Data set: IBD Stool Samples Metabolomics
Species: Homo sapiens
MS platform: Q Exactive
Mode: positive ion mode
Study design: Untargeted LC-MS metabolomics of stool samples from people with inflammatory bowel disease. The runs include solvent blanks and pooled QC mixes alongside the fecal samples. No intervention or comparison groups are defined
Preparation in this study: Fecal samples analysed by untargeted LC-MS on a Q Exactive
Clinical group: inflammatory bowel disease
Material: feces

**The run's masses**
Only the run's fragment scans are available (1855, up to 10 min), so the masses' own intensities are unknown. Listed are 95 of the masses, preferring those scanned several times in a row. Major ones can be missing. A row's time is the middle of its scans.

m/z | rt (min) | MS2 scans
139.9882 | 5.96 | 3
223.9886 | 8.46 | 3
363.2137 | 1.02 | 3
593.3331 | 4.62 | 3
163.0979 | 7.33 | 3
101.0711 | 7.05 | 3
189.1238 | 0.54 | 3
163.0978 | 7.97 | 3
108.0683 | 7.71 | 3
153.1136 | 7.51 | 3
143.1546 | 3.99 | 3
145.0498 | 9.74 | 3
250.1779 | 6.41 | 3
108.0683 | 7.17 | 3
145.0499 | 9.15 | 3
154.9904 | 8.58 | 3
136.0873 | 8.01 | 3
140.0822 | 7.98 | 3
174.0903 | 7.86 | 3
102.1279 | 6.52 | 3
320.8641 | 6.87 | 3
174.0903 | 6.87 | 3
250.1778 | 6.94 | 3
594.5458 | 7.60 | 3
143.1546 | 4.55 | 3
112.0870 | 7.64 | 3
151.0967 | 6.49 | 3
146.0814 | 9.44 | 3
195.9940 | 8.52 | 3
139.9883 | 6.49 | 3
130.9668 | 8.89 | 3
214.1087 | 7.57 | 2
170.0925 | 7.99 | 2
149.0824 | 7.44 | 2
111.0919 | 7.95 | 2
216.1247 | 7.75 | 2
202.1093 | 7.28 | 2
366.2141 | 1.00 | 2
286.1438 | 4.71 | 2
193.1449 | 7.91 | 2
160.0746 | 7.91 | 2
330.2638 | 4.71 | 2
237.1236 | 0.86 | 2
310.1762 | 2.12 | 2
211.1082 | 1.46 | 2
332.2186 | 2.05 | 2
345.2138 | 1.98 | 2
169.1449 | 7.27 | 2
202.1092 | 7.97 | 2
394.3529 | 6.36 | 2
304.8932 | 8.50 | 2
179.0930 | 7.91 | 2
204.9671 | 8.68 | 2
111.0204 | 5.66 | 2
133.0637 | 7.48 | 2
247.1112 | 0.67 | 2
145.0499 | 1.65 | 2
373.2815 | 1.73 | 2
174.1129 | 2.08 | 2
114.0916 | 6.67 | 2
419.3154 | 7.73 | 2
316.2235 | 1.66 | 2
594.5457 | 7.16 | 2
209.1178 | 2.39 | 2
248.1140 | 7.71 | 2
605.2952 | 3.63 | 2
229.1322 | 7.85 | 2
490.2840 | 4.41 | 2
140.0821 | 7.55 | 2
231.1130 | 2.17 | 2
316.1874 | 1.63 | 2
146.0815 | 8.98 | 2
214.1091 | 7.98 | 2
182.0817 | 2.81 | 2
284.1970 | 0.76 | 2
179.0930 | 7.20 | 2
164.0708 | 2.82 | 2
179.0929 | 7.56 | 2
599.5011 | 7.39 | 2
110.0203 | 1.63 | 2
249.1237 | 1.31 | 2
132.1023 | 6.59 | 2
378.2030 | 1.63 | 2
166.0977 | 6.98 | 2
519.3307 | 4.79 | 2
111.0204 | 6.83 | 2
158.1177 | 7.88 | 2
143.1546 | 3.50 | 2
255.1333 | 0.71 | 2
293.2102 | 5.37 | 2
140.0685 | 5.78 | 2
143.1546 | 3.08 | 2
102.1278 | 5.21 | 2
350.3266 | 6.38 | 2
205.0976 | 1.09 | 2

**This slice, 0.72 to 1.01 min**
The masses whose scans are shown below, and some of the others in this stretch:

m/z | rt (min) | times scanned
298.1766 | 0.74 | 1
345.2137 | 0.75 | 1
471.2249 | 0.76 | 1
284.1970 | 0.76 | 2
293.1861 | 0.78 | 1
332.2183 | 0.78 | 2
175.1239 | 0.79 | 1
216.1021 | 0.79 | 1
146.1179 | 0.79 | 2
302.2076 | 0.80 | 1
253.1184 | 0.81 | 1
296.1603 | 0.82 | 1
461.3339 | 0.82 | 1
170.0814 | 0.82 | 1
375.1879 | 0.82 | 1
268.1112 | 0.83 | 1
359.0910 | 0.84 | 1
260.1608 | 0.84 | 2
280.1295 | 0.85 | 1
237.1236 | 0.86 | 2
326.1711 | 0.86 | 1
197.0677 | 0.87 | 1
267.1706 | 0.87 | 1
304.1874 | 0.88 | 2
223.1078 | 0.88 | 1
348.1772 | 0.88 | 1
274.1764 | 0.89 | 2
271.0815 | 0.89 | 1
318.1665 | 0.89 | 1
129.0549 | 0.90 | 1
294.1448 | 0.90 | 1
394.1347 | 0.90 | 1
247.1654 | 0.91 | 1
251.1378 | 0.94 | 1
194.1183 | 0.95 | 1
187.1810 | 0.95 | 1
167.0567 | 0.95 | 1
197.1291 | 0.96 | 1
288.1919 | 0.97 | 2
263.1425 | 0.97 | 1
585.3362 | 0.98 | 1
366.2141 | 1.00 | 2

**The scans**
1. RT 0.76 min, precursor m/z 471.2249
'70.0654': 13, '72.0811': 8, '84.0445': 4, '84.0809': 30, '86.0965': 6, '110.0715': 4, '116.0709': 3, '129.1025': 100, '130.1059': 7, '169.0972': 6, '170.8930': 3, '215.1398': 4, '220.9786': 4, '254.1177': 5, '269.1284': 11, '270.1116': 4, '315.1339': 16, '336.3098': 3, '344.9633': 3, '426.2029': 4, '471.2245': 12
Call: Likely formula C24H30N4O6 ([M+H]+, ion C24H31N4O6+). Class: Carboxylic acids and derivatives.
Peaks:
70.0654 = C4H8N+
72.0811 = C4H10N+
84.0445 = C4H6NO+
84.0809 = C5H10N+
86.0965 = C5H12N+
129.1025 = C6H13N2O+
169.0972 = C8H13N2O2+
254.1177 = C16H16NO2+
269.1284 = C16H17N2O2+
315.1339 = C17H19N2O4+
426.2029 = C23H28N3O5+ loss of CH3NO
471.2245 = C24H31N4O6+ precursor

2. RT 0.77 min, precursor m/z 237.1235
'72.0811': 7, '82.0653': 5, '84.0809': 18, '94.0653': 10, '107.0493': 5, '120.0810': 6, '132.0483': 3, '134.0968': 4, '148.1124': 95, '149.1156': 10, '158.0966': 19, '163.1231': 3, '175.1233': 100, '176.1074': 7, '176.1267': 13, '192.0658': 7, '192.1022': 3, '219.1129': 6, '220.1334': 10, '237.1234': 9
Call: Ion formula C12H17N2O3+; adduct and structure open.
Peaks:
72.0811 = C4H10N+
82.0653 = C5H8N+
84.0809 = C5H10N+
94.0653 = C6H8N+
107.0493 = C7H7O+
120.0810 = C8H10N+
134.0968 = C9H12N+
148.1124 = C10H14N+ loss of C2H3NO3
158.0966 = C11H12N+ loss of CH5NO3
175.1233 = C11H15N2+ loss of CH2O3
176.1074 = C11H14NO+ loss of CH3NO2
192.0658 = C10H10NO3+ loss of C2H7N
219.1129 = C12H15N2O2+ loss of H2O
237.1234 = C12H17N2O3+ precursor
Ranked candidates for C12H18N2O4 [M+H-H2O]+:
pyrraline, NC(CCCCn1c(C=O)ccc1CO)C(=O)O, p=0.25
other, p=0.75

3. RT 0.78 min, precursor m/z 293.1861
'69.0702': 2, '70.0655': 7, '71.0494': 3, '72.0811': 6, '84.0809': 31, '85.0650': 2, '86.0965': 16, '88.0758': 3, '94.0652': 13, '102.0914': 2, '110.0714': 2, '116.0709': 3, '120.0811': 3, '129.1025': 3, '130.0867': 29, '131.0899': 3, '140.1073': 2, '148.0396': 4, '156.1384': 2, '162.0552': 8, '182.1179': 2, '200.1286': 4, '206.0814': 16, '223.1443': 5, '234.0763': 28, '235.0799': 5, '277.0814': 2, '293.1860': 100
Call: Ion formula C16H25N2O3+; adduct and structure open. Class: Carboxylic acids and derivatives.
Peaks:
69.0702 = C5H9+
70.0655 = C4H8N+
71.0494 = C4H7O+
72.0811 = C4H10N+
84.0809 = C5H10N+
85.0650 = C5H9O+
86.0965 = C5H12N+
88.0758 = C4H10NO+
94.0652 = C6H8N+
102.0914 = C5H12NO+
116.0709 = C5H10NO2+
120.0811 = C8H10N+
129.1025 = C6H13N2O+
130.0867 = C6H12NO2+
140.1073 = C8H14NO+
148.0396 = C8H6NO2+
156.1384 = C9H18NO+
162.0552 = C9H8NO2+
182.1179 = C10H16NO2+
200.1286 = C10H18NO3+ loss of C6H7N
206.0814 = C11H12NO3+ loss of C5H13N
223.1443 = C12H19N2O2+ loss of C4H6O
293.1860 = C16H25N2O3+ precursor

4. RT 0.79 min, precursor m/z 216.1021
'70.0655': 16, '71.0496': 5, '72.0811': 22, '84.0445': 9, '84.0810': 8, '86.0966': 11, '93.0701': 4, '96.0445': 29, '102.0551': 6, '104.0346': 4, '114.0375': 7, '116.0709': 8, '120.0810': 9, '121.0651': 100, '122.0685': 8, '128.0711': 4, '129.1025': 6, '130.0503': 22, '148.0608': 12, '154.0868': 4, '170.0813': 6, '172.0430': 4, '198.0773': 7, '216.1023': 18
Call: Ion formula C13H14NO2+; adduct and structure open.
Peaks:
70.0655 = C4H8N+
71.0496 = C4H7O+
84.0445 = C4H6NO+
84.0810 = C5H10N+
93.0701 = C7H9+
96.0445 = C5H6NO+
102.0551 = C4H8NO2+
116.0709 = C5H10NO2+
120.0810 = C8H10N+ loss of C5H4O2
121.0651 = C8H9O+ loss of C5H5NO
216.1023 = C13H14NO2+ precursor

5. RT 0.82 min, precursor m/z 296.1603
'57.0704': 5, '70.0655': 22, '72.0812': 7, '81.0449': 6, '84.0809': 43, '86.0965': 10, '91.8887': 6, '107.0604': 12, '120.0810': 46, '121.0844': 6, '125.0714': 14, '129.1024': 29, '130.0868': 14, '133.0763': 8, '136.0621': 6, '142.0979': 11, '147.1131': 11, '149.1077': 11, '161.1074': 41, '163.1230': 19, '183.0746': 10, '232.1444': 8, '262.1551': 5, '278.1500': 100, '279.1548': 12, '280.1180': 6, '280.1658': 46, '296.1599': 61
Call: Ion C14H22N3O4+; neutral C14H21N3O4, RDBE 6; structure open.
Peaks:
57.0704 = C4H9+
70.0655 = C4H8N+
72.0812 = C4H10N+
81.0449 = C4H5N2+
84.0809 = C5H10N+
86.0965 = C5H12N+
107.0604 = C6H7N2+
120.0810 = C8H10N+
125.0714 = C6H9N2O+
129.1024 = C6H13N2O+
130.0868 = C6H12NO2+
133.0763 = C8H9N2+
142.0979 = C6H12N3O+
147.1131 = C6H15N2O2+
149.1077 = C9H13N2+
161.1074 = C10H13N2+
163.1230 = C10H15N2+
232.1444 = C13H18N3O+ loss of CH2O2 + H2O
278.1500 = C14H20N3O3+ loss of H2O
296.1599 = C14H22N3O4+ precursor

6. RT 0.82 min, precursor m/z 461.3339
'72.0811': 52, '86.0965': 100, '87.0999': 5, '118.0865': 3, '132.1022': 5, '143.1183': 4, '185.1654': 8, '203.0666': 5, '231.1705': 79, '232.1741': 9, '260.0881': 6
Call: Ion formula C22H45N4O6+; adduct and structure open. Class: Carboxylic acids and derivatives.
Peaks:
72.0811 = C4H10N+
86.0965 = C5H12N+
132.1022 = C6H14NO2+
185.1654 = C10H21N2O+
203.0666 = C7H11N2O5+
231.1705 = C11H23N2O3+

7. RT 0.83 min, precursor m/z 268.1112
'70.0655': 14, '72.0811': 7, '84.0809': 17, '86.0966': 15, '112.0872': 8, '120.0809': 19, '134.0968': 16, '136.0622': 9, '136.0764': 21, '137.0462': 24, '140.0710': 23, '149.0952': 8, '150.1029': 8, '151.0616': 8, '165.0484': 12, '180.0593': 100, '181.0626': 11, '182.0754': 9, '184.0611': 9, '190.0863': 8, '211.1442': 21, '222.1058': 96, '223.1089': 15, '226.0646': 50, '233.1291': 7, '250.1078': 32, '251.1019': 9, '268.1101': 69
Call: Tentative formulas, best first: C12H18N3O2S+ 0.43. Mass differences fit C3H6 to 226.0646, CH2O2 to 222.1058. Fragments with one fitting formula: 150.1029 C8H12N3+, 140.0710 C7H10NO2+, 136.0764 C8H10NO+, 134.0968 C9H12N+, 120.0809 C8H10N+, 112.0872 C5H10N3+, 86.0966 C5H12N+, 84.0809 C5H10N+, 72.0811 C4H10N+, 70.0655 C4H8N+. Possible markers: 136.0764 (tyrosine immonium), 120.0809 (phenylalanine immonium), 84.0809 (lysine or pipecolate immonium).

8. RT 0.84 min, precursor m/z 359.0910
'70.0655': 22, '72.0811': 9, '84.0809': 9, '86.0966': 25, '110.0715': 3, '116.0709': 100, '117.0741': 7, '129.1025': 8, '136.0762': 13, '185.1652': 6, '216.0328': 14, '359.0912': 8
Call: Likely formula C14H18N2O7S ([M+H]+, ion C14H19N2O7S+). Class: Carboxylic acids and derivatives.
Peaks:
70.0655 = C4H8N+
72.0811 = C4H10N+
84.0809 = C5H10N+
86.0966 = C5H12N+
116.0709 = C5H10NO2+
129.1025 = C6H13N2O+
136.0762 = C8H10NO+
216.0328 = C8H10NO4S+
359.0912 = C14H19N2O7S+ precursor
Ranked candidates for C14H18N2O7S [M+H]+:
NC(Cc1ccc(OS(=O)(=O)O)cc1)C(=O)N1CCCC1C(=O)O (in silico), p=0.21
other, p=0.79

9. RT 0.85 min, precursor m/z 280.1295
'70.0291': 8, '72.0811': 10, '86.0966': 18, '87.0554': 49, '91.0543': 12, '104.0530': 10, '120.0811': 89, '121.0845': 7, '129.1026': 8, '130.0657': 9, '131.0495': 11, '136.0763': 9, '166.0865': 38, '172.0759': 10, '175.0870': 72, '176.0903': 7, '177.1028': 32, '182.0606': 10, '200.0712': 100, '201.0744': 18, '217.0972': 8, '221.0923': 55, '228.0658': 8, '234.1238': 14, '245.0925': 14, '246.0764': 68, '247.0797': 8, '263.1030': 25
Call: [M+H]+, C13H17N3O4, NC(=O)CC(N)C(=O)NC(Cc1ccccc1)C(=O)O, asparaginyl-phenylalanine [level 2]. (Organic acids and derivatives > Carboxylic acids and derivatives).
Peaks:
70.0291 = C3H4NO+
72.0811 = C4H10N+
86.0966 = C5H12N+
87.0554 = C3H7N2O+
91.0543 = C7H7+ benzyl/tropylium
120.0811 = C8H10N+ phenylalanine immonium
130.0657 = C9H8N+
131.0495 = C9H7O+
166.0865 = C9H12NO2+ from *NC(Cc1ccccc1)C(=O)O
172.0759 = C11H10NO+
175.0870 = C10H11N2O+
177.1028 = C10H13N2O+
182.0606 = C12H8NO+
200.0712 = C12H10NO2+
217.0972 = C12H13N2O2+ loss of CH5NO2
221.0923 = C11H13N2O3+ from *C(N)C(=O)NC(Cc1ccccc1)C(=O)O
234.1238 = C12H16N3O2+ loss of CH2O2
245.0925 = C13H13N2O3+ loss of H2O + NH3
263.1030 = C13H15N2O4+ loss of NH3

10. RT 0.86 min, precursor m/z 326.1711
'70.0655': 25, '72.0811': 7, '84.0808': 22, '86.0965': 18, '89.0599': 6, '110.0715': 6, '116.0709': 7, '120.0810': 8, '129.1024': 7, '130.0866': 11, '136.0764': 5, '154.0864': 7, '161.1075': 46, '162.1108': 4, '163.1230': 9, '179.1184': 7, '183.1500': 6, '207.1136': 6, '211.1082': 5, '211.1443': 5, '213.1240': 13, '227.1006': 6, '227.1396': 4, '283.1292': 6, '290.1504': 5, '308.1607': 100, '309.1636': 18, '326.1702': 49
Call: Ion formula C15H24N3O5+; adduct and structure open.
Peaks:
70.0655 = C4H8N+
72.0811 = C4H10N+
84.0808 = C5H10N+
86.0965 = C5H12N+
89.0599 = C4H9O2+
110.0715 = C5H8N3+
116.0709 = C5H10NO2+
120.0810 = C8H10N+
129.1024 = C6H13N2O+
130.0866 = C6H12NO2+
136.0764 = C8H10NO+
154.0864 = C8H12NO2+
161.1075 = C10H13N2+
163.1230 = C10H15N2+
179.1184 = C10H15N2O+
183.1500 = C10H19N2O+
207.1136 = C11H15N2O2+
211.1082 = C10H15N2O3+
211.1443 = C11H19N2O2+
213.1240 = C10H17N2O3+
227.1396 = C11H19N2O3+ loss of C4H5NO2
283.1292 = C13H19N2O5+ loss of C2H5N
290.1504 = C15H20N3O3+ loss of 2 H2O
308.1607 = C15H22N3O4+ loss of H2O
326.1702 = C15H24N3O5+ precursor
Ranked candidates for C15H23N3O5 [M+H]+:
O=C(O)C1CCCN1C(=O)C1CCCN1C(=O)C1CC(O)CN1, p=0.15
other, p=0.85

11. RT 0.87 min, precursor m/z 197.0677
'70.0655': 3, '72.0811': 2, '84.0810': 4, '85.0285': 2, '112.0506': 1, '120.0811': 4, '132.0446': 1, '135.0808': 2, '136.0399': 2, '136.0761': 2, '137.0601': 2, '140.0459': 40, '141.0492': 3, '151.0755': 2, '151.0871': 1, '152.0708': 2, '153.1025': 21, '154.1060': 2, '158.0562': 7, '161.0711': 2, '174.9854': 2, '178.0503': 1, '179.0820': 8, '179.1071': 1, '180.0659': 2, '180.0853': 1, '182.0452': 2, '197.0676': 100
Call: Likely formula C7H8N4O3 ([M+H]+, ion C7H9N4O3+).
Peaks:
70.0655 = C4H8N+
85.0285 = C4H5O2+
140.0459 = C5H6N3O2+ loss of C2H3NO
158.0562 = C5H8N3O3+ loss of C2HN
197.0676 = C7H9N4O3+ precursor
Ranked candidates for C7H8N4O3 [M+H]+:
1,7-dimethyluric acid, Cn1c(=O)[nH]c2[nH]c(=O)n(C)c2c1=O, p=0.27
1,9-dimethyluric acid, Cn1c(=O)[nH]c2c([nH]c(=O)n2C)c1=O, p=0.04
1,3-dimethyluric acid, Cn1c(=O)c2[nH]c(=O)[nH]c2n(C)c1=O, p=0.04
other, p=0.65

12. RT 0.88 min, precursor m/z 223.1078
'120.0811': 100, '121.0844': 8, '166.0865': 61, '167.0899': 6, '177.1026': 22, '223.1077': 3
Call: [M+H]+ of Glycyl-L-phenylalanine (C11H14N2O3); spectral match. NCC(=O)NC(Cc1ccccc1)C(=O)O. (Carboxylic acids and derivatives).
Peaks:
120.0811 = C8H10N+ phenylalanine immonium
166.0865 = C9H12NO2+ from *NC(Cc1ccccc1)C(=O)O
177.1026 = C10H13N2O+ loss of CH2O2
223.1077 = C11H15N2O3+ precursor

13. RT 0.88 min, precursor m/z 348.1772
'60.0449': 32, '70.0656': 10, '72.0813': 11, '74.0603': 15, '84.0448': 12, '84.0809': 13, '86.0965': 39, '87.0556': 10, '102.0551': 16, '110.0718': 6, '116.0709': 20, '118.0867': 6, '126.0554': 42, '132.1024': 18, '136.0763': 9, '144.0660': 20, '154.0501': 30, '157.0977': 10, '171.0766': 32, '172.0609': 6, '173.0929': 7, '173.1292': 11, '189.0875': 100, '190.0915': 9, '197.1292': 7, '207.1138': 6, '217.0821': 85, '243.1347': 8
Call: Likely formula C14H25N3O7 ([M+H]+, ion C14H26N3O7+).
Peaks:
60.0449 = C2H6NO+
70.0656 = C4H8N+
72.0813 = C4H10N+
74.0603 = C3H8NO+
84.0448 = C4H6NO+
84.0809 = C5H10N+
86.0965 = C5H12N+
87.0556 = C3H7N2O+
102.0551 = C4H8NO2+
110.0718 = C5H8N3+
116.0709 = C5H10NO2+
118.0867 = C5H12NO2+
126.0554 = C6H8NO2+
132.1024 = C6H14NO2+
136.0763 = C8H10NO+
144.0660 = C6H10NO3+
154.0501 = C7H8NO3+
157.0977 = C7H13N2O2+
171.0766 = C7H11N2O3+
172.0609 = C7H10NO4+
173.0929 = C7H13N2O3+
173.1292 = C8H17N2O2+
189.0875 = C7H13N2O4+
197.1292 = C10H17N2O2+
207.1138 = C11H15N2O2+
217.0821 = C8H13N2O5+
243.1347 = C11H19N2O4+
Ranked candidates for C14H25N3O7 [M+H]+:
Ser-Glu-Leu, CC(C)CC(NC(=O)C(CCC(=O)O)NC(=O)C(N)CO)C(=O)O, p=0.24
Ser-Glu-Ile, CCC(C)C(NC(=O)C(CCC(=O)O)NC(=O)C(N)CO)C(=O)O, p=0.07
other, p=0.69

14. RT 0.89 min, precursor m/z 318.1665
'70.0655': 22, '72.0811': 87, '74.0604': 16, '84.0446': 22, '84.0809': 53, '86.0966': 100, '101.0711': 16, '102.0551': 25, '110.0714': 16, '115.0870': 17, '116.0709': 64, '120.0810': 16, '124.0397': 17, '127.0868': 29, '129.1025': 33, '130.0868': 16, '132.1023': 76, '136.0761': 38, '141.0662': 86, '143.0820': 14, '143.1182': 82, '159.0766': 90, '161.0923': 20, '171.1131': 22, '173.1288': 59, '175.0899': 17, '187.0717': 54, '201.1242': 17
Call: Likely formula C13H23N3O6 ([M+H]+, ion C13H24N3O6+).
Peaks:
70.0655 = C4H8N+
72.0811 = C4H10N+
74.0604 = C3H8NO+
84.0446 = C4H6NO+
84.0809 = C5H10N+
86.0966 = C5H12N+
101.0711 = C4H9N2O+
102.0551 = C4H8NO2+
110.0714 = C5H8N3+
115.0870 = C5H11N2O+
116.0709 = C5H10NO2+
120.0810 = C8H10N+
124.0397 = C6H6NO2+
127.0868 = C6H11N2O+
129.1025 = C6H13N2O+
130.0868 = C6H12NO2+
132.1023 = C6H14NO2+
136.0761 = C8H10NO+
141.0662 = C6H9N2O2+
143.0820 = C6H11N2O2+
143.1182 = C7H15N2O+
159.0766 = C6H11N2O3+
161.0923 = C6H13N2O3+
171.1131 = C8H15N2O2+
173.1288 = C8H17N2O2+
187.0717 = C7H11N2O4+
201.1242 = C9H17N2O3+

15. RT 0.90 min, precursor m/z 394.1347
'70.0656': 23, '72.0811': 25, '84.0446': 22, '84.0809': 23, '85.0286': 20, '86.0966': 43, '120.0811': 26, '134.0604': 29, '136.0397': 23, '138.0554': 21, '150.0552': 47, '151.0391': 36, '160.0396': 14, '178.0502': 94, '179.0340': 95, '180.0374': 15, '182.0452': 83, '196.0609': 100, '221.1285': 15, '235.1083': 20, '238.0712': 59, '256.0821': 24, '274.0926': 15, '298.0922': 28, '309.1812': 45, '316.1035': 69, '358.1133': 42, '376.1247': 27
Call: Ion formula C15H24NO11+; adduct and structure open.
Peaks:
70.0656 = C4H8N+
72.0811 = C4H10N+
84.0446 = C4H6NO+
84.0809 = C5H10N+
85.0286 = C4H5O2+
86.0966 = C5H12N+
120.0811 = C8H10N+
134.0604 = C8H8NO+
136.0397 = C7H6NO2+
138.0554 = C7H8NO2+
150.0552 = C8H8NO2+
151.0391 = C8H7O3+
160.0396 = C9H6NO2+
178.0502 = C9H8NO3+
179.0340 = C9H7O4+
182.0452 = C8H8NO4+
196.0609 = C9H10NO4+
256.0821 = C11H14NO6+
274.0926 = C11H16NO7+
298.0922 = C13H16NO7+
316.1035 = C13H18NO8+ loss of C2H6O3
358.1133 = C15H20NO9+ loss of 2 H2O
376.1247 = C15H22NO10+ loss of H2O

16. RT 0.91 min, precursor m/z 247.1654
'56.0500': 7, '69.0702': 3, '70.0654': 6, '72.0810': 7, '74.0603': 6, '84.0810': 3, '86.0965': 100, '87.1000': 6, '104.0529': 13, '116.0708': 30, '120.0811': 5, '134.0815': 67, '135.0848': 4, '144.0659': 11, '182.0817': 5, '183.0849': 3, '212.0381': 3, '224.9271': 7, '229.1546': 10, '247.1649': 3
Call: Ion formula C11H23N2O4+; adduct and structure open. Class: Carboxylic acids and derivatives.
Peaks:
56.0500 = C3H6N+
70.0654 = C4H8N+
72.0810 = C4H10N+
74.0603 = C3H8NO+
86.0965 = C5H12N+
116.0708 = C5H10NO2+
120.0811 = C8H10N+
134.0815 = C5H12NO3+
144.0659 = C6H10NO3+
229.1546 = C11H21N2O3+ loss of H2O
247.1649 = C11H23N2O4+ precursor

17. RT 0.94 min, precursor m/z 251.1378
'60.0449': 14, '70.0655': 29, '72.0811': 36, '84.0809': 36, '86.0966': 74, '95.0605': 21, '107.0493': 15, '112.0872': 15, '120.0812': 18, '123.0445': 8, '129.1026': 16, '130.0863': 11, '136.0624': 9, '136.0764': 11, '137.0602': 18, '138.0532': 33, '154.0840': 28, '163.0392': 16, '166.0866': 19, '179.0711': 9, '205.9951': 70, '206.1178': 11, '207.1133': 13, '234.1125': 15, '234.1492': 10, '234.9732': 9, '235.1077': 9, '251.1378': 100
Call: Tentative composition C11H20N2NaO3+. This scan alone may not settle the call.
Peaks:
60.0449 = C2H6NO+
70.0655 = C4H8N+
72.0811 = C4H10N+
84.0809 = C5H10N+
86.0966 = C5H12N+
95.0605 = C5H7N2+
107.0493 = C7H7O+
120.0812 = C8H10N+
123.0445 = C7H7O2+
129.1026 = C6H13N2O+
130.0863 = C6H12NO2+
136.0624 = C7H8N2O+•
136.0764 = C8H10NO+
137.0602 = C8H9O2+
138.0532 = C5H9NNaO2+
154.0840 = C6H13NNaO2+ loss of C5H7NO
166.0866 = C9H12NO2+
251.1378 = C11H20N2NaO3+ precursor

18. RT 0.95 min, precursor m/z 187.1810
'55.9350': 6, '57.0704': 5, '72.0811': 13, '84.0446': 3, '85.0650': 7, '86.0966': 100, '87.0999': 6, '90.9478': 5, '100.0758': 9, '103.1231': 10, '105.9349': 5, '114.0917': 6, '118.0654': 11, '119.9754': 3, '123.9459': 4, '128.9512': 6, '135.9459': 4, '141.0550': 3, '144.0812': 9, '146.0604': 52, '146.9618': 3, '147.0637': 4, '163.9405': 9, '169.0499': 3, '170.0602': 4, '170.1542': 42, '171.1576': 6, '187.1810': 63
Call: Likely formula C10H22N2O ([M+H]+, ion C10H23N2O+). Class: Carboximidic acids and derivatives.
Peaks:
57.0704 = C4H9+
72.0811 = C4H10N+
85.0650 = C5H9O+
86.0966 = C5H12N+
100.0758 = C5H10NO+ loss of C5H13N
103.1231 = C5H15N2+ loss of C5H8O
114.0917 = C6H12NO+ loss of C4H11N
170.1542 = C10H20NO+ loss of NH3
187.1810 = C10H23N2O+ precursor

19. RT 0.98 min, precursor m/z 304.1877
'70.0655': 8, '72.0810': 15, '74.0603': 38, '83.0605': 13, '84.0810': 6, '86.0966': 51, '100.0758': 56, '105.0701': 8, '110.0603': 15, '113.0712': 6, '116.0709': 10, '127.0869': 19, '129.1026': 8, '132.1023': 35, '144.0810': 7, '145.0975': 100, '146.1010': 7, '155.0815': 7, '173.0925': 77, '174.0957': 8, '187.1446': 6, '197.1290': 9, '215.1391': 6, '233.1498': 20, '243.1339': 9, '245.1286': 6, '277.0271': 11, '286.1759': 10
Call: Likely formula C13H25N3O5 ([M+H]+, ion C13H26N3O5+).
Peaks:
70.0655 = C4H8N+
72.0810 = C4H10N+
74.0603 = C3H8NO+
83.0605 = C4H7N2+
84.0810 = C5H10N+
86.0966 = C5H12N+
100.0758 = C5H10NO+
105.0701 = C8H9+
110.0603 = C6H8NO+
113.0712 = C5H9N2O+
116.0709 = C5H10NO2+
127.0869 = C6H11N2O+
129.1026 = C6H13N2O+
132.1023 = C6H14NO2+
144.0810 = C10H10N+
145.0975 = C6H13N2O2+
155.0815 = C7H11N2O2+
173.0925 = C7H13N2O3+
187.1446 = C9H19N2O2+
197.1290 = C10H17N2O2+
215.1391 = C10H19N2O3+ loss of C3H7NO2
233.1498 = C10H21N2O4+ loss of C3H5NO
243.1339 = C11H19N2O4+ loss of C2H7NO
286.1759 = C13H24N3O4+ loss of H2O
Ranked candidates for C13H25N3O5 [M+H]+:
Thr-Ala-Ile, CCC(C)C(NC(=O)C(C)NC(=O)C(N)C(C)O)C(=O)O, p=0.09
Thr-Ala-Leu, CC(C)CC(NC(=O)C(C)NC(=O)C(N)C(C)O)C(=O)O, p=0.05
Ala-Thr-Ile, CCC(C)C(NC(=O)C(NC(=O)C(C)N)C(C)O)C(=O)O, p=0.03
other, p=0.83

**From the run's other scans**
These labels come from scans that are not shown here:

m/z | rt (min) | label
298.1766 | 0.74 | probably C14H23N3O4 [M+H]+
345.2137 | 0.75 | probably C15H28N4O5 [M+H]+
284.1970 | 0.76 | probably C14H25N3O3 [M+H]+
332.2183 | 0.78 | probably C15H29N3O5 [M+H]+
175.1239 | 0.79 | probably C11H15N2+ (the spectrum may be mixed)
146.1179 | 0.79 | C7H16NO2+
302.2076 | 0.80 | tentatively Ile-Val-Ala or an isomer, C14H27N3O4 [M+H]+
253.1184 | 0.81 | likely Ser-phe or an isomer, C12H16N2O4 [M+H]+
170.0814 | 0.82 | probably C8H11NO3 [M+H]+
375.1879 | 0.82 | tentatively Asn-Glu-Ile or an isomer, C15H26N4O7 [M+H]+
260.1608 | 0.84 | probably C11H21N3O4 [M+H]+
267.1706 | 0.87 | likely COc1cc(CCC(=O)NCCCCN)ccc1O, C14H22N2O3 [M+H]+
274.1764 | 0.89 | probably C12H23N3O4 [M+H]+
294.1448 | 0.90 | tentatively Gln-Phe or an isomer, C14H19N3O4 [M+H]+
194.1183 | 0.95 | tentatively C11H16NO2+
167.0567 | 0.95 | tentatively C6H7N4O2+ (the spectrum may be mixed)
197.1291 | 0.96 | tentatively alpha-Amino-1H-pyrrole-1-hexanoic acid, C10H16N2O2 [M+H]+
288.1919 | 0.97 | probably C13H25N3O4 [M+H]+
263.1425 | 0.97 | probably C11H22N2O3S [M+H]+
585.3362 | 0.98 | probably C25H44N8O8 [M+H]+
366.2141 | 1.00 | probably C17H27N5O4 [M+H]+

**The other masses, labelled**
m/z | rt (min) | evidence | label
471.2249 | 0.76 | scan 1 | probably C24H30N4O6 [M+H]+
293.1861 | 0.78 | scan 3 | C16H25N2O3+
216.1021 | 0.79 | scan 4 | C13H14NO2+
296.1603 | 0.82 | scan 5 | C14H22N3O4+
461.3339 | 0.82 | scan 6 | C22H45N4O6+
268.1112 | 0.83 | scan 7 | unassigned
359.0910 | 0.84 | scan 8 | probably C14H18N2O7S [M+H]+
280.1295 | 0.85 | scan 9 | putatively asparaginyl-phenylalanine, C13H17N3O4 [M+H]+
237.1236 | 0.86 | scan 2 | C12H17N2O3+
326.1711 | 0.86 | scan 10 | C15H24N3O5+
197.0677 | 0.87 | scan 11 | probably C7H8N4O3 [M+H]+
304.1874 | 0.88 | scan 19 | probably C13H25N3O5 [M+H]+
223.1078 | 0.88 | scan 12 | putatively Glycyl-L-phenylalanine, C11H14N2O3 [M+H]+
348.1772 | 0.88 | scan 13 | probably C14H25N3O7 [M+H]+
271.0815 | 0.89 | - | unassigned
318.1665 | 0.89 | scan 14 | probably C13H23N3O6 [M+H]+
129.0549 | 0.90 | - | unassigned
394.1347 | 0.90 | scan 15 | C15H24NO11+
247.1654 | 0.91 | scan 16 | C11H23N2O4+
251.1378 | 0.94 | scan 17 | tentatively C11H20N2NaO3+
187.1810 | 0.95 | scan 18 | probably C10H22N2O [M+H]+